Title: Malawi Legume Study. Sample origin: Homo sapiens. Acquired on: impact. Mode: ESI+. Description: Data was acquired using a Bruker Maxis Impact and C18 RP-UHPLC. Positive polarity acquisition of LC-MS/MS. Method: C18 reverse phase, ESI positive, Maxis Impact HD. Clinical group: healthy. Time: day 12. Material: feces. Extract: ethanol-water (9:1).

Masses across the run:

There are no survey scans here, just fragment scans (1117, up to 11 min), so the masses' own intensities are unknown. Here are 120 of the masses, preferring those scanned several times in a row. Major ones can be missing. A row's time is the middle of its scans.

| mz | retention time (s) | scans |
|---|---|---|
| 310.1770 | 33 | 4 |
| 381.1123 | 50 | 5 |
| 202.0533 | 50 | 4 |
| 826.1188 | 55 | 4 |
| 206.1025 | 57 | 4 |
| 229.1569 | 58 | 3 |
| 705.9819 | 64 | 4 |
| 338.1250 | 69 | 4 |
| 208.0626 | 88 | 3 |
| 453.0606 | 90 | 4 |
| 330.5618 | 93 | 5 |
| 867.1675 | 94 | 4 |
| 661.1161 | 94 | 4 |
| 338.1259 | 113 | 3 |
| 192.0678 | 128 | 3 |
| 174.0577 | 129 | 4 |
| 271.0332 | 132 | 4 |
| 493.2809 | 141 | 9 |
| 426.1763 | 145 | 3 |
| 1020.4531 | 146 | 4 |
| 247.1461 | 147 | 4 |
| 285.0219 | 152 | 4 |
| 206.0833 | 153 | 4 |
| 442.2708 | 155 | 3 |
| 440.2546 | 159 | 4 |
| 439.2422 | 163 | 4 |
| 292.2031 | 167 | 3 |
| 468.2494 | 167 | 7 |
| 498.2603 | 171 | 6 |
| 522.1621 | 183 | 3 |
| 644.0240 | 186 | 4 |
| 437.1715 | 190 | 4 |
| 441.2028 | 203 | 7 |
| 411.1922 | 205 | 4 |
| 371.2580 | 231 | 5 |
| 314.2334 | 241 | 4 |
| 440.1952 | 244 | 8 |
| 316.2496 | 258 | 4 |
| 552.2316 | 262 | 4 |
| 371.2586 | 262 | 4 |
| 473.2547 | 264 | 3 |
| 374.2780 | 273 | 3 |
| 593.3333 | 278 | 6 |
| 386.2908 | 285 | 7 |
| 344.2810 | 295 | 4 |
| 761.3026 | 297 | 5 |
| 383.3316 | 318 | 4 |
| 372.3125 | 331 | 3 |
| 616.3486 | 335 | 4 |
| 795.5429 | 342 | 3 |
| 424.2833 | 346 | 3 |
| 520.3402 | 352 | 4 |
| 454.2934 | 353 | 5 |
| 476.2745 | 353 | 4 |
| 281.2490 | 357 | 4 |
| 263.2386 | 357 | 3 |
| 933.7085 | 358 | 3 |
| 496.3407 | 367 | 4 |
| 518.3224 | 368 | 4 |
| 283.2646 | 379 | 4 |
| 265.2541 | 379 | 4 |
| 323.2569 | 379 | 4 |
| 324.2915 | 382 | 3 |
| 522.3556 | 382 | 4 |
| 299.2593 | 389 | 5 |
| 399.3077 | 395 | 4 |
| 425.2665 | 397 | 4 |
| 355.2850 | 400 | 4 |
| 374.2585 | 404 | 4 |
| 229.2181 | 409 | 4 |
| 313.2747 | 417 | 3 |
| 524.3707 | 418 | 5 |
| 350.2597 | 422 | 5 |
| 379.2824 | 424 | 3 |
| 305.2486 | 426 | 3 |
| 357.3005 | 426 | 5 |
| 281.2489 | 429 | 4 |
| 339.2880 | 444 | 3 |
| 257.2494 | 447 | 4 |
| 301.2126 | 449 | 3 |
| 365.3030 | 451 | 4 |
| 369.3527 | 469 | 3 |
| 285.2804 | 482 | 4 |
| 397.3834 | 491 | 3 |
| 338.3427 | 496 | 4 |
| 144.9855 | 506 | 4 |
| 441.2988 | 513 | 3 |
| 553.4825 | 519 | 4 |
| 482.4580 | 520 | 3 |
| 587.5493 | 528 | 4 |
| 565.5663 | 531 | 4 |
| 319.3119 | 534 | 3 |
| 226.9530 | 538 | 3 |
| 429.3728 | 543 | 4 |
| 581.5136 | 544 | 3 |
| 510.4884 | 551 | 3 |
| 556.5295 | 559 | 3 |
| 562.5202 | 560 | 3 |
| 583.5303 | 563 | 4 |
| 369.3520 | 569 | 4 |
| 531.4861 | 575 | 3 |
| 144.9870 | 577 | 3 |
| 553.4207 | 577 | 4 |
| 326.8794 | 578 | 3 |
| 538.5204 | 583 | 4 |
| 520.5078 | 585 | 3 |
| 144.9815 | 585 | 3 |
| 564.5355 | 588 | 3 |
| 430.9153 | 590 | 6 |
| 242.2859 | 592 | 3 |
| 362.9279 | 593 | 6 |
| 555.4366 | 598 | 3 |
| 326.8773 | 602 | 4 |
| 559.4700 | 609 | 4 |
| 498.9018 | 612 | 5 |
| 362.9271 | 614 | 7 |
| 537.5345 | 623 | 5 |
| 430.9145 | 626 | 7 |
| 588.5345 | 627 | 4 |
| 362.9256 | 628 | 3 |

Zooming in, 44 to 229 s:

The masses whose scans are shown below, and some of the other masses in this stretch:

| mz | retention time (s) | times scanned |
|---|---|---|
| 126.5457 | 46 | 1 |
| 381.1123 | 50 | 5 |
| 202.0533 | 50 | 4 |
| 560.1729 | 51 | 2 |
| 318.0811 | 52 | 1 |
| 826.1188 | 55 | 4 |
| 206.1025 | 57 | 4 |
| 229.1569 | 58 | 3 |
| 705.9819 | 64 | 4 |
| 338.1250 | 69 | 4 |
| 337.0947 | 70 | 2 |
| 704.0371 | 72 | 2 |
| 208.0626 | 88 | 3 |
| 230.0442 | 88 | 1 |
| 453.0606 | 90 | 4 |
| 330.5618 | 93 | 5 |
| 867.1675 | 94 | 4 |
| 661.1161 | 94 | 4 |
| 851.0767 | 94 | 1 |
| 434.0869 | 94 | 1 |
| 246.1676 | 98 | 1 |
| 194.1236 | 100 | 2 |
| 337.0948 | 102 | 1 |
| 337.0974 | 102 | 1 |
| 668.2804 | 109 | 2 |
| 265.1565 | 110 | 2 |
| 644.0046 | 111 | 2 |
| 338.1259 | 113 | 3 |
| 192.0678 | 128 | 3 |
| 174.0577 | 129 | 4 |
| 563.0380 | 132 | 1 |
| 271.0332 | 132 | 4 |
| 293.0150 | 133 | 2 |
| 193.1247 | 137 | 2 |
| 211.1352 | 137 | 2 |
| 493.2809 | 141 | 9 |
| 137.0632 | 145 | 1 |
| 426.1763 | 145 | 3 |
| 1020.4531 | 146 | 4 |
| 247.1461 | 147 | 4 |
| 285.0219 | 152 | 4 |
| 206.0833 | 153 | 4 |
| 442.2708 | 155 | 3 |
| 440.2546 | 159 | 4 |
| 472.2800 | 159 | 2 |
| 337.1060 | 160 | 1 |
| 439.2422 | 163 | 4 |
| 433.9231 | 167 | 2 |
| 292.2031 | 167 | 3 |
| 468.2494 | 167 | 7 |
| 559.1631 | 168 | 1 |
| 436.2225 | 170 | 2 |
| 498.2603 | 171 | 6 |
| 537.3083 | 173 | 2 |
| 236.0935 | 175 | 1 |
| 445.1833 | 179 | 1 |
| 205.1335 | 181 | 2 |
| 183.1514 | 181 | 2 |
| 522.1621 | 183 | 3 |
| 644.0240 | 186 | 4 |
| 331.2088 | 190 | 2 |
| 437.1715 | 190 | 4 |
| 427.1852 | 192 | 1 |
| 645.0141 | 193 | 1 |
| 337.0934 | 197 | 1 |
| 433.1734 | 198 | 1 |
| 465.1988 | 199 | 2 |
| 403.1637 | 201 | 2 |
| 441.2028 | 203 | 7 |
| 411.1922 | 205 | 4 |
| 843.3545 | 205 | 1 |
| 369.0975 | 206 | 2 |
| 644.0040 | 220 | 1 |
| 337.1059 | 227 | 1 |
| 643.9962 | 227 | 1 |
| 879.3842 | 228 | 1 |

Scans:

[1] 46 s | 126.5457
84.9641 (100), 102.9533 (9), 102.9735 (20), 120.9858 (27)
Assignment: Reads as inorganic or metal-containing ion. (p = 0.80)

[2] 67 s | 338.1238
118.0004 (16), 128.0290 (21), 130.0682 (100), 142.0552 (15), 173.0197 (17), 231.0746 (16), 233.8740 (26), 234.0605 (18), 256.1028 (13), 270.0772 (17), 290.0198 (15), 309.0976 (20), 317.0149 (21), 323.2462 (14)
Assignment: Ion formula probably C16H20NO7+. A better scan would help confirm this.

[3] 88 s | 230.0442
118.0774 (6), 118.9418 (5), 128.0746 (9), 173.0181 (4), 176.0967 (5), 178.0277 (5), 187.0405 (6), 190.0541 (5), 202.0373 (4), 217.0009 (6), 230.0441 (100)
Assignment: Ion formula C10H9NNaO4+; adduct and structure open. This ion alone may not settle the call.

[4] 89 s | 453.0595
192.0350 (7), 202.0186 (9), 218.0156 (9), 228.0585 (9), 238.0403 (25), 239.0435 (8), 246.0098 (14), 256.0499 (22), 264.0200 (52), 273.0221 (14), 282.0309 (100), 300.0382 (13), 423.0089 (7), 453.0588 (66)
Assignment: Tentative formulas, best first: C18H17N2O10S+, score 0.14. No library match.

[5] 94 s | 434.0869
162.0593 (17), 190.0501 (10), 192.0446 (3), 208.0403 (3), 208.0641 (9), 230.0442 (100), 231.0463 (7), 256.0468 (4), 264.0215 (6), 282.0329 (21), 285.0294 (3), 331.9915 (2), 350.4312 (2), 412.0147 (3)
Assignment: Tentative formulas, best first: C15H20N3O10S+, score 0.39. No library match.

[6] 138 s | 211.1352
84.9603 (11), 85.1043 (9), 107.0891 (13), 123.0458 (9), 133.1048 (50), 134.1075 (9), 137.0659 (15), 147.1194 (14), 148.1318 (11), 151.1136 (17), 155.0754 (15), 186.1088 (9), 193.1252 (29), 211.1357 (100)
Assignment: Losses from the precursor: H2O to 193.1252, C2H4O2 to 151.1136, CH2O2 + H2O to 147.1194. No formula scored well. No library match.

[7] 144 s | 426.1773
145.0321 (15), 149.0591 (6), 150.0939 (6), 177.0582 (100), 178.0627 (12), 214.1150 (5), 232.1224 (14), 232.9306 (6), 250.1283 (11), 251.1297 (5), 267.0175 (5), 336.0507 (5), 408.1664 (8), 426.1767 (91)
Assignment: Ion C20H28NO9+, likely [M+H]+ of C20H27NO9; structure open. A better scan would help confirm this. (p = 0.70).
Assigned peaks:
m/z 149.0591 C9H9O2+
m/z 250.1283 C10H20NO6+ (loss of C10H8O3)
m/z 408.1664 C20H26NO8+ (loss of H2O)
m/z 426.1767 C20H28NO9+ (precursor)

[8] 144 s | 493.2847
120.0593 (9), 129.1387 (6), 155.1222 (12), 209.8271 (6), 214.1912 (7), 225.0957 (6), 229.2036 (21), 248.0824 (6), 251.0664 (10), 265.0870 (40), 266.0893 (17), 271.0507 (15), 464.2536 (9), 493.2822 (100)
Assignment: Ion formula probably C28H37N4O4+. A better scan would help confirm this. (p = 0.52).
Assigned peaks:
m/z 129.1387 C7H17N2+
m/z 214.1912 C11H24N3O+
m/z 248.0824 C15H10N3O+
m/z 265.0870 C17H13O3+
m/z 464.2536 C27H34N3O4+ (loss of CH3N)
m/z 493.2822 C28H37N4O4+ (precursor)
Chance of each structure for C28H36N4O4 [M+H]+:
19% O=C1C2c3cc(ccc3OC2c2ccc(O)cc2)C2CC(O)=NCCCN1CCCCNCCCN2
6% O=C1CC2NCCCNCCCCN(CCCN1)C(=O)C1c3c(cccc32)OC1c1ccc(O)cc1
3% O=C1CC2NCCCNCCCCN(CCCN1)C(=O)C=Cc1ccc(O)c(c1)Oc1ccc2cc1
72% not listed

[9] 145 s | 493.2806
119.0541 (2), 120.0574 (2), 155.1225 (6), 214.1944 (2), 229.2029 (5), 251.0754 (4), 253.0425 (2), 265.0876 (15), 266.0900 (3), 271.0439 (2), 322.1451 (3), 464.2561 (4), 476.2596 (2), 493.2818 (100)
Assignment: Ion C28H37N4O4+, likely [M+H]+ of C28H36N4O4; structure open. (p = 0.85).
Assigned peaks:
m/z 229.2029 C11H25N4O+
m/z 265.0876 C17H13O3+
m/z 322.1451 C20H20NO3+ (loss of C8H17N3O)
m/z 464.2561 C27H34N3O4+ (loss of CH3N)
m/z 493.2818 C28H37N4O4+ (precursor)
Chance of each structure for C28H36N4O4 [M+H]+:
27% O=C1C2c3cc(ccc3OC2c2ccc(O)cc2)C2CC(O)=NCCCN1CCCCNCCCN2
15% O=C1CC2NCCCNCCCCN(CCCN1)C(=O)C=Cc1ccc(O)c(c1)Oc1ccc2cc1
14% O=C1CC2NCCCNCCCCN(CCCN1)C(=O)C1c3c(cccc32)OC1c1ccc(O)cc1
44% not listed

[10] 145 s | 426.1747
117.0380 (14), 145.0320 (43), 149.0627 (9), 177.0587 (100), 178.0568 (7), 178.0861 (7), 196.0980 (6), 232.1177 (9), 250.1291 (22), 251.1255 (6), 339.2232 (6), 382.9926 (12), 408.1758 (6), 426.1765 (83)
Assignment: Ion C20H28NO9+, likely [M+H]+ of C20H27NO9; structure open. (p = 0.75).
Assigned peaks:
m/z 178.0861 C10H12NO2+
m/z 196.0980 C10H14NO3+
m/z 232.1177 C10H18NO5+ (loss of C10H10O4)
m/z 250.1291 C10H20NO6+ (loss of C10H8O3)
m/z 426.1765 C20H28NO9+ (precursor)

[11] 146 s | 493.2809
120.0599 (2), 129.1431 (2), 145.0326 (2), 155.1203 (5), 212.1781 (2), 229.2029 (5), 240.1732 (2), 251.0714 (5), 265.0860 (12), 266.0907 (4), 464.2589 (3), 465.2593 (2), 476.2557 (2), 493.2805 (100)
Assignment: Ion C28H37N4O4+, likely [M+H]+ of C28H36N4O4; structure open. (p = 0.91).
Assigned peaks:
m/z 229.2029 C11H25N4O+
m/z 240.1732 C17H22N+
m/z 251.0714 C16H11O3+
m/z 265.0860 C17H13O3+
m/z 476.2557 C28H34N3O4+ (loss of NH3)
m/z 493.2805 C28H37N4O4+ (precursor)
Chance of each structure for C28H36N4O4 [M+H]+:
27% O=C1C2c3cc(ccc3OC2c2ccc(O)cc2)C2CC(O)=NCCCN1CCCCNCCCN2
15% O=C1CC2NCCCNCCCCN(CCCN1)C(=O)C=Cc1ccc(O)c(c1)Oc1ccc2cc1
14% O=C1CC2NCCCNCCCCN(CCCN1)C(=O)C1c3c(cccc32)OC1c1ccc(O)cc1
44% not listed

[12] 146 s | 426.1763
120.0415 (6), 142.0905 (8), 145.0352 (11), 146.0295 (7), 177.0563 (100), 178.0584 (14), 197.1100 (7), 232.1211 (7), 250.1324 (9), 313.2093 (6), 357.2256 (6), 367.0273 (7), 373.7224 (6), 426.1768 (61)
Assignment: Ion C20H28NO9+, likely [M+H]+ of C20H27NO9; structure open. A better scan would help confirm this. (p = 0.70)

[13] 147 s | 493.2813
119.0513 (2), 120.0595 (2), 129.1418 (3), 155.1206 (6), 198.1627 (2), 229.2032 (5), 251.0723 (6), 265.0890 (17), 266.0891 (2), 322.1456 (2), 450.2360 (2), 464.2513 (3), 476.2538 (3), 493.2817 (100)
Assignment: Ion C28H37N4O4+, likely [M+H]+ of C28H36N4O4; structure open. (p = 0.92).
Assigned peaks:
m/z 229.2032 C11H25N4O+
m/z 322.1456 C20H20NO3+ (loss of C8H17N3O)
m/z 450.2360 C26H32N3O4+ (loss of C2H5N)
m/z 464.2513 C27H34N3O4+ (loss of CH3N)
m/z 476.2538 C28H34N3O4+ (loss of NH3)
m/z 493.2817 C28H37N4O4+ (precursor)
Chance of each structure for C28H36N4O4 [M+H]+:
27% O=C1C2c3cc(ccc3OC2c2ccc(O)cc2)C2CC(O)=NCCCN1CCCCNCCCN2
15% O=C1CC2NCCCNCCCCN(CCCN1)C(=O)C=Cc1ccc(O)c(c1)Oc1ccc2cc1
14% O=C1CC2NCCCNCCCCN(CCCN1)C(=O)C1c3c(cccc32)OC1c1ccc(O)cc1
44% not listed

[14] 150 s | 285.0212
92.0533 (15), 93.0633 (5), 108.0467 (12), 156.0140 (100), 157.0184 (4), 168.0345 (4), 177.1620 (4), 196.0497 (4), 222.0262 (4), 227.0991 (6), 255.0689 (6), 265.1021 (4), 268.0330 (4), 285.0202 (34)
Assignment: Ion formula C10H10ClN4O2S+; adduct and structure open. A better scan would help confirm this. Some main peaks are unassigned, so the spectrum may be mixed.

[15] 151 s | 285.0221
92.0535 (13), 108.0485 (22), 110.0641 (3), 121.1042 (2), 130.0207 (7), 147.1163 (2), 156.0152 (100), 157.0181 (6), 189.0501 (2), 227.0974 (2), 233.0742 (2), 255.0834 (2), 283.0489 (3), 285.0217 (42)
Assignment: Ion formula C10H10ClN4O2S+; adduct and structure open. A better scan would help confirm this. Some main peaks are unassigned, so the spectrum may be mixed.

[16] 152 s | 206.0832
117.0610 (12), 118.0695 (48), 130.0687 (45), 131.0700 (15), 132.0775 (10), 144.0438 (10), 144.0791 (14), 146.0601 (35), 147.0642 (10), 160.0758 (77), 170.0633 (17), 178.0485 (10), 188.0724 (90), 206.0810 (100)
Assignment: [M+H]+ of C11H11NO3, probably Indolelactic acid, O=C(O)C(O)Cc1c[nH]c2ccccc12.

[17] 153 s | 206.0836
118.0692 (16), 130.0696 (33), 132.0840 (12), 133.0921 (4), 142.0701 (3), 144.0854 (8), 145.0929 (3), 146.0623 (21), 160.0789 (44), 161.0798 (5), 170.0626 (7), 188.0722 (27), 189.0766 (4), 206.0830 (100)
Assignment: Losses from the precursor: H2O to 188.0722, CH2O2 to 160.0789, C2H4O2 to 146.0623, C2H2O3 to 132.0840. No formula scored well. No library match.

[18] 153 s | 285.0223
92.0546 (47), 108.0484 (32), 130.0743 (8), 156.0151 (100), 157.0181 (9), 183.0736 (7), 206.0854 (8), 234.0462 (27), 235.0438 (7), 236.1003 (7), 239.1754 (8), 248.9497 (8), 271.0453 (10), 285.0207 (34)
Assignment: Ion formula C10H10ClN4O2S+; adduct and structure open. Some main peaks are unassigned, so the spectrum may be mixed.

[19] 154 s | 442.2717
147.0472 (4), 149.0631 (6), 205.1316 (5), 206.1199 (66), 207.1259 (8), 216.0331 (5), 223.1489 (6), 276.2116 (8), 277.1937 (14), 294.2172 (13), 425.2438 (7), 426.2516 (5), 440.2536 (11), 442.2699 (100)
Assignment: Ion C25H36N3O4+, likely [M+H]+ of C25H35N3O4; structure open.

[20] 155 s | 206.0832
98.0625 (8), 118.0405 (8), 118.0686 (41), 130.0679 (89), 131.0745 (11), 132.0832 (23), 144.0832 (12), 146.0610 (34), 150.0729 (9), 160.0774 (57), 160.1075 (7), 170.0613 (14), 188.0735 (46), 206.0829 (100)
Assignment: Ion formula probably C11H12NO3+. A better scan would help confirm this.

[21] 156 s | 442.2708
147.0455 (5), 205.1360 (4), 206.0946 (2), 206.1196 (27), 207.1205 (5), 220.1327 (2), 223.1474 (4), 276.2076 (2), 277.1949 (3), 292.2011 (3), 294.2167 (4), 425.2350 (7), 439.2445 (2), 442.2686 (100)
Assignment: Ion formula probably C25H36N3O4+. A better scan would help confirm this.

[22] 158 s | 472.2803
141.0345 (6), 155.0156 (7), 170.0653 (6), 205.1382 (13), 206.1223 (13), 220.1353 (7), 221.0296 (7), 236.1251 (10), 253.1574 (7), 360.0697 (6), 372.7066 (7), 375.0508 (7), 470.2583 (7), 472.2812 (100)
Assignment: Ion formula probably C26H38N3O5+. A better scan would help confirm this.

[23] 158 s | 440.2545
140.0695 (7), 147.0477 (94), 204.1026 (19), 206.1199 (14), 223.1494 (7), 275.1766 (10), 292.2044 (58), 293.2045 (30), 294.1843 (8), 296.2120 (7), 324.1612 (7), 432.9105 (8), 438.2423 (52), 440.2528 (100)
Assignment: Ion C25H34N3O4+, likely [M+H]+ of C25H33N3O4; structure open.

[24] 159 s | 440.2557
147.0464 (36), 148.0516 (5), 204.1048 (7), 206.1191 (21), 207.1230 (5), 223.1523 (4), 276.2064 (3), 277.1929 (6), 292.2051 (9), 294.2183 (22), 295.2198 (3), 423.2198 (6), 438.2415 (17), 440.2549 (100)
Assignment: Ion C25H34N3O4+, likely [M+H]+ of C25H33N3O4; structure open.

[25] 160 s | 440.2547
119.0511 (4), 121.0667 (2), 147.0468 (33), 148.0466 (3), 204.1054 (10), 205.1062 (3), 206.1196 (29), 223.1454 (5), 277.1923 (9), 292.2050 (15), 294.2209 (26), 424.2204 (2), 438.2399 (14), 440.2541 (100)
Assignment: Ion C25H34N3O4+, likely [M+H]+ of C25H33N3O4; structure open.

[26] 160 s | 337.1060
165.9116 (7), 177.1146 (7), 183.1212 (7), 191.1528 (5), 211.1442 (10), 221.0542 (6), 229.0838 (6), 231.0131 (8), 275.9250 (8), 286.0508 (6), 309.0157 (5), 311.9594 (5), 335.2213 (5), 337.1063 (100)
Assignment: Ion formula probably C18H18NaO5+. This ion alone may not settle the call.

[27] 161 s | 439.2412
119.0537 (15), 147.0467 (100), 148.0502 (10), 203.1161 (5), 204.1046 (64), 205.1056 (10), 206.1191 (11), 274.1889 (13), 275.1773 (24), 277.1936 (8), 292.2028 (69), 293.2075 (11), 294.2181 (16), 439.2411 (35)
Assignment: Ion formula probably C25H32N3O4+. The selected precursor is its M+1 isotope peak.

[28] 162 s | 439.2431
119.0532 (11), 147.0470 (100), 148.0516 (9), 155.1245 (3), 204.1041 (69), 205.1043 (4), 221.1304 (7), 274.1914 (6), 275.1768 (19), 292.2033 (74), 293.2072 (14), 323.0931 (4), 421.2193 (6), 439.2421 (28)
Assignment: Ion formula probably C25H32N3O4+. The selected precursor is its M+1 isotope peak.

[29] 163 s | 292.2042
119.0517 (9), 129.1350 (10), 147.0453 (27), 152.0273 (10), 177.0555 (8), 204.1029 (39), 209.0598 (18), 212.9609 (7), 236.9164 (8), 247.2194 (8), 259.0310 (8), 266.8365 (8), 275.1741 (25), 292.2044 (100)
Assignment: Ion formula probably C16H26N3O2+. A better scan would help confirm this.

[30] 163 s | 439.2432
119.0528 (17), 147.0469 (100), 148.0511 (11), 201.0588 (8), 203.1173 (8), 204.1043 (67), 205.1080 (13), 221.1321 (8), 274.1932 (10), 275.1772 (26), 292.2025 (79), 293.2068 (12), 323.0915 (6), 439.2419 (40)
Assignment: Ion formula probably C25H32N3O4+. The selected precursor is its M+1 isotope peak.

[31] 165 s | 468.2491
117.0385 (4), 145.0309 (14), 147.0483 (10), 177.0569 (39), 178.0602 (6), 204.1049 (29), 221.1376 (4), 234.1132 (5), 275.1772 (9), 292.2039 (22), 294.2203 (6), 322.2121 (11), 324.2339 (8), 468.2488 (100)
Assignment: Ion C26H34N3O5+, likely [M+H]+ of C26H33N3O5; structure open. (p = 0.82).
Assigned peaks:
m/z 234.1132 C13H16NO3+
m/z 275.1772 C16H23N2O2+ (loss of C10H11NO3)
m/z 294.2203 C21H28N+ (loss of C5H6N2O5)
m/z 322.2121 C17H28N3O3+ (loss of C9H6O2)
m/z 324.2339 C22H30NO+ (loss of C4H4N2O4)
m/z 468.2488 C26H34N3O5+ (precursor)
Chance of each structure for C26H33N3O5 [M+H]+:
20% COc1cc(C=CC(=O)NCCCCNCCCNC(=O)C=Cc2ccc(O)cc2)ccc1O
6% COc1cc(C=CC(=O)N(CCCN)CCCCNC(=O)C=Cc2ccc(O)cc2)ccc1O
6% COc1cc(C=CC(=O)N(CCCCN)CCCNC(=O)C=Cc2ccc(O)cc2)ccc1O
5% COc1cc(C=CC(=O)NCCCNCCCCNC(=O)C=Cc2ccc(O)cc2)ccc1O
4% COc1cc(C=CC(=O)NCCCCNCCCNC(=O)C=Cc2cccc(O)c2)ccc1O (in silico)
59% not listed

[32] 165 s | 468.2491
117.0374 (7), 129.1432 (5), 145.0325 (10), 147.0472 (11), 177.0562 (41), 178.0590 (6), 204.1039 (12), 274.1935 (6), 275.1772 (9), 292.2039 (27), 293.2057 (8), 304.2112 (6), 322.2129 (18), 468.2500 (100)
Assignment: Ion C26H34N3O5+, likely [M+H]+ of C26H33N3O5; structure open. (p = 0.95).
Assigned peaks:
m/z 275.1772 C16H23N2O2+ (loss of C10H11NO3)
m/z 322.2129 C17H28N3O3+ (loss of C9H6O2)
m/z 468.2500 C26H34N3O5+ (precursor)
Chance of each structure for C26H33N3O5 [M+H]+:
18% COc1cc(C=CC(=O)N(CCCCN)CCCNC(=O)C=Cc2ccc(O)cc2)ccc1O
13% COc1cc(C=CC(=O)NCCCCNCCCNC(=O)C=Cc2ccc(O)cc2)ccc1O
12% COc1cc(C=CC(=O)N(CCCN)CCCCNC(=O)C=Cc2ccc(O)cc2)ccc1O
12% COc1cc(C=CC(=O)NCCCCN(CCCN)C(=O)C=Cc2ccc(O)cc2)ccc1O
45% not listed

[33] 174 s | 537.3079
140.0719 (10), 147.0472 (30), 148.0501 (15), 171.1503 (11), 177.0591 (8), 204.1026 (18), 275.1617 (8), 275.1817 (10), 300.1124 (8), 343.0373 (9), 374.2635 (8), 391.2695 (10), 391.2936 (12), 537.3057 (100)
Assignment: No formula scored well. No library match.

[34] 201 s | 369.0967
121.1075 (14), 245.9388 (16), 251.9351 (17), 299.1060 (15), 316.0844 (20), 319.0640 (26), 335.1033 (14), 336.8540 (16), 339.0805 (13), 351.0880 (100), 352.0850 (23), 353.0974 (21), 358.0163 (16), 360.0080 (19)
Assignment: Ion formula probably C20H17O7+. A better scan would help confirm this. Some main peaks are unassigned, so the spectrum may be mixed.

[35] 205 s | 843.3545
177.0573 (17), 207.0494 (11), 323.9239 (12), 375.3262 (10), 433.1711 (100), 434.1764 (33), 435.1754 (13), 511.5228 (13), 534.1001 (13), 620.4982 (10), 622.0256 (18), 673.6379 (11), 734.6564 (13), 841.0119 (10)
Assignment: Ion formula probably C46H52N4NaO10+. This ion alone may not settle the call. (p = 0.73)

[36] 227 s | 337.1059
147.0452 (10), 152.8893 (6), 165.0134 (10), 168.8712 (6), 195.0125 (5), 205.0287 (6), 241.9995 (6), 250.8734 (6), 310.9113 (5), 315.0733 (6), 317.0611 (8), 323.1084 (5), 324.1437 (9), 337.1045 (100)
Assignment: Ion formula C18H18NaO5+; adduct and structure open. This ion alone may not settle the call.

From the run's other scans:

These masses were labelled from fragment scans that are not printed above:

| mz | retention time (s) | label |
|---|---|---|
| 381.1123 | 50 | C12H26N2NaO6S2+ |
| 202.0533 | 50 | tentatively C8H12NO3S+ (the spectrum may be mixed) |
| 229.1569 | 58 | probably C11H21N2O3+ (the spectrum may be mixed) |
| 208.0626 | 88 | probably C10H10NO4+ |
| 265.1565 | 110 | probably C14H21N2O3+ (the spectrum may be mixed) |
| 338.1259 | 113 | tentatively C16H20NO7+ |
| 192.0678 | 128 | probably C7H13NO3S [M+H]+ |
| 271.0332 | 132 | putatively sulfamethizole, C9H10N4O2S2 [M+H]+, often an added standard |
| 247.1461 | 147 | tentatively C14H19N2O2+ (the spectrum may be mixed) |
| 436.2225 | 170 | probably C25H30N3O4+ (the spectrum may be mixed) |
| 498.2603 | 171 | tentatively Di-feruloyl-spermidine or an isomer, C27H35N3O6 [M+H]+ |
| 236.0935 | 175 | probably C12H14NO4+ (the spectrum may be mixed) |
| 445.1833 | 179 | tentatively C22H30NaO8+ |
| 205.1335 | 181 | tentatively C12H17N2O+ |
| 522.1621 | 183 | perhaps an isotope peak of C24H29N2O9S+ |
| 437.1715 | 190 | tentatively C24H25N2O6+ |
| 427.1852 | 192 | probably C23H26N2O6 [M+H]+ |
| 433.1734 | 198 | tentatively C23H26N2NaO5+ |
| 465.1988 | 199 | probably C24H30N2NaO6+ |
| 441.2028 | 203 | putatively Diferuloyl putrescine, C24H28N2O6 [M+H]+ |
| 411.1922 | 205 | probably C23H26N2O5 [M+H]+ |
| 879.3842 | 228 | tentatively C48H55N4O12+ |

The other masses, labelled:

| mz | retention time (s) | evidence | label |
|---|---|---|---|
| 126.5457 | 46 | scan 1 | probably an inorganic or metal-containing ion |
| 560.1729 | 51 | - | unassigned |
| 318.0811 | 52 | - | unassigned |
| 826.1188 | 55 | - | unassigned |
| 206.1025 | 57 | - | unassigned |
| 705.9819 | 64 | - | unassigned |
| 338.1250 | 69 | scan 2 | tentatively C16H20NO7+ |
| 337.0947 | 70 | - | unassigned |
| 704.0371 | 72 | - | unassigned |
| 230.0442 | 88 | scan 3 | probably C10H9NNaO4+ |
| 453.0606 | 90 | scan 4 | unassigned |
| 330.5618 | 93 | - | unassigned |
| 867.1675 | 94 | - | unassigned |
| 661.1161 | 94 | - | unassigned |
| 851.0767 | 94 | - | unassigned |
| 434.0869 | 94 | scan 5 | unassigned |
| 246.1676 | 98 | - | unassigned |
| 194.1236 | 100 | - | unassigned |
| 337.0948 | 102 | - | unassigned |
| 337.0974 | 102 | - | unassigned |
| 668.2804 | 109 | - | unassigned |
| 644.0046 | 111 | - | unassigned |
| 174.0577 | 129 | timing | probably [M+H-H2O]+ of the molecule that gives 192.0678 (C7H13NO3S) |
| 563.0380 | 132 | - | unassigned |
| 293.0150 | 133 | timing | probably [M+Na]+ of the molecule that gives 271.0332 (putatively sulfamethizole), often an added standard |
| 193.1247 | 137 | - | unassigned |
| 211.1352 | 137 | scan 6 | unassigned |
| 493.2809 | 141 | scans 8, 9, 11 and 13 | probably C28H36N4O4 [M+H]+ |
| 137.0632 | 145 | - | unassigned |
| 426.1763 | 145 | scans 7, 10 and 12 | probably C20H27NO9 [M+H]+ |
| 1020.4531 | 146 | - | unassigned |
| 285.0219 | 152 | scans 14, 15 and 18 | probably C10H10ClN4O2S+ (the spectrum may be mixed) |
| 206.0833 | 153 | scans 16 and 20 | likely Indolelactic acid, C11H11NO3 [M+H]+ |
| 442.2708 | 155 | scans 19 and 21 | probably C25H35N3O4 [M+H]+ |
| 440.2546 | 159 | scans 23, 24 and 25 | probably C25H33N3O4 [M+H]+ |
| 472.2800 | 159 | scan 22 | tentatively C26H38N3O5+ |
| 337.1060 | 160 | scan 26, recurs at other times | tentatively C18H18NaO5+ (perhaps background, or a peak's tail) |
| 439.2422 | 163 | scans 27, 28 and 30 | perhaps an isotope peak of C25H32N3O4+ |
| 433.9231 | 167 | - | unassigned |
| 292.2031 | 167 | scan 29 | tentatively C16H26N3O2+ |
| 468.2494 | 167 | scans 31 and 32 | probably C26H33N3O5 [M+H]+ |
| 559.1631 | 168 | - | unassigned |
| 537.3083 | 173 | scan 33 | unassigned |
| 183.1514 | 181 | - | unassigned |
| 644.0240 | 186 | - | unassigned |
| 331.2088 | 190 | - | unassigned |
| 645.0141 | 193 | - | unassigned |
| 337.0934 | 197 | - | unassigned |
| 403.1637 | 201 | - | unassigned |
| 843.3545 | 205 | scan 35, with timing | probably [2M+Na]+ of the molecule that gives 411.1922 (C23H26N2O5) |
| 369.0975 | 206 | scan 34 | tentatively C20H17O7+ (the spectrum may be mixed) |
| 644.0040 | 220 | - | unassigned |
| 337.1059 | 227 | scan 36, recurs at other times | probably C18H18NaO5+ (perhaps background, or a peak's tail) |
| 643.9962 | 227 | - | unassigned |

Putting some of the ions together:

- At 128 s, 2 masses probably come from one molecule, C7H13NO3S: 192.0678 [M+H]+ and 174.0577 [M+H-H2O]+.
- At 132 s, 2 masses probably come from one molecule, putatively sulfamethizole (C9H10N4O2S2), often an added standard: 271.0332 [M+H]+ and 293.0150 [M+Na]+.
- At 205 s, 2 masses probably come from one molecule, C23H26N2O5: 411.1922 [M+H]+ and 843.3545 [2M+Na]+.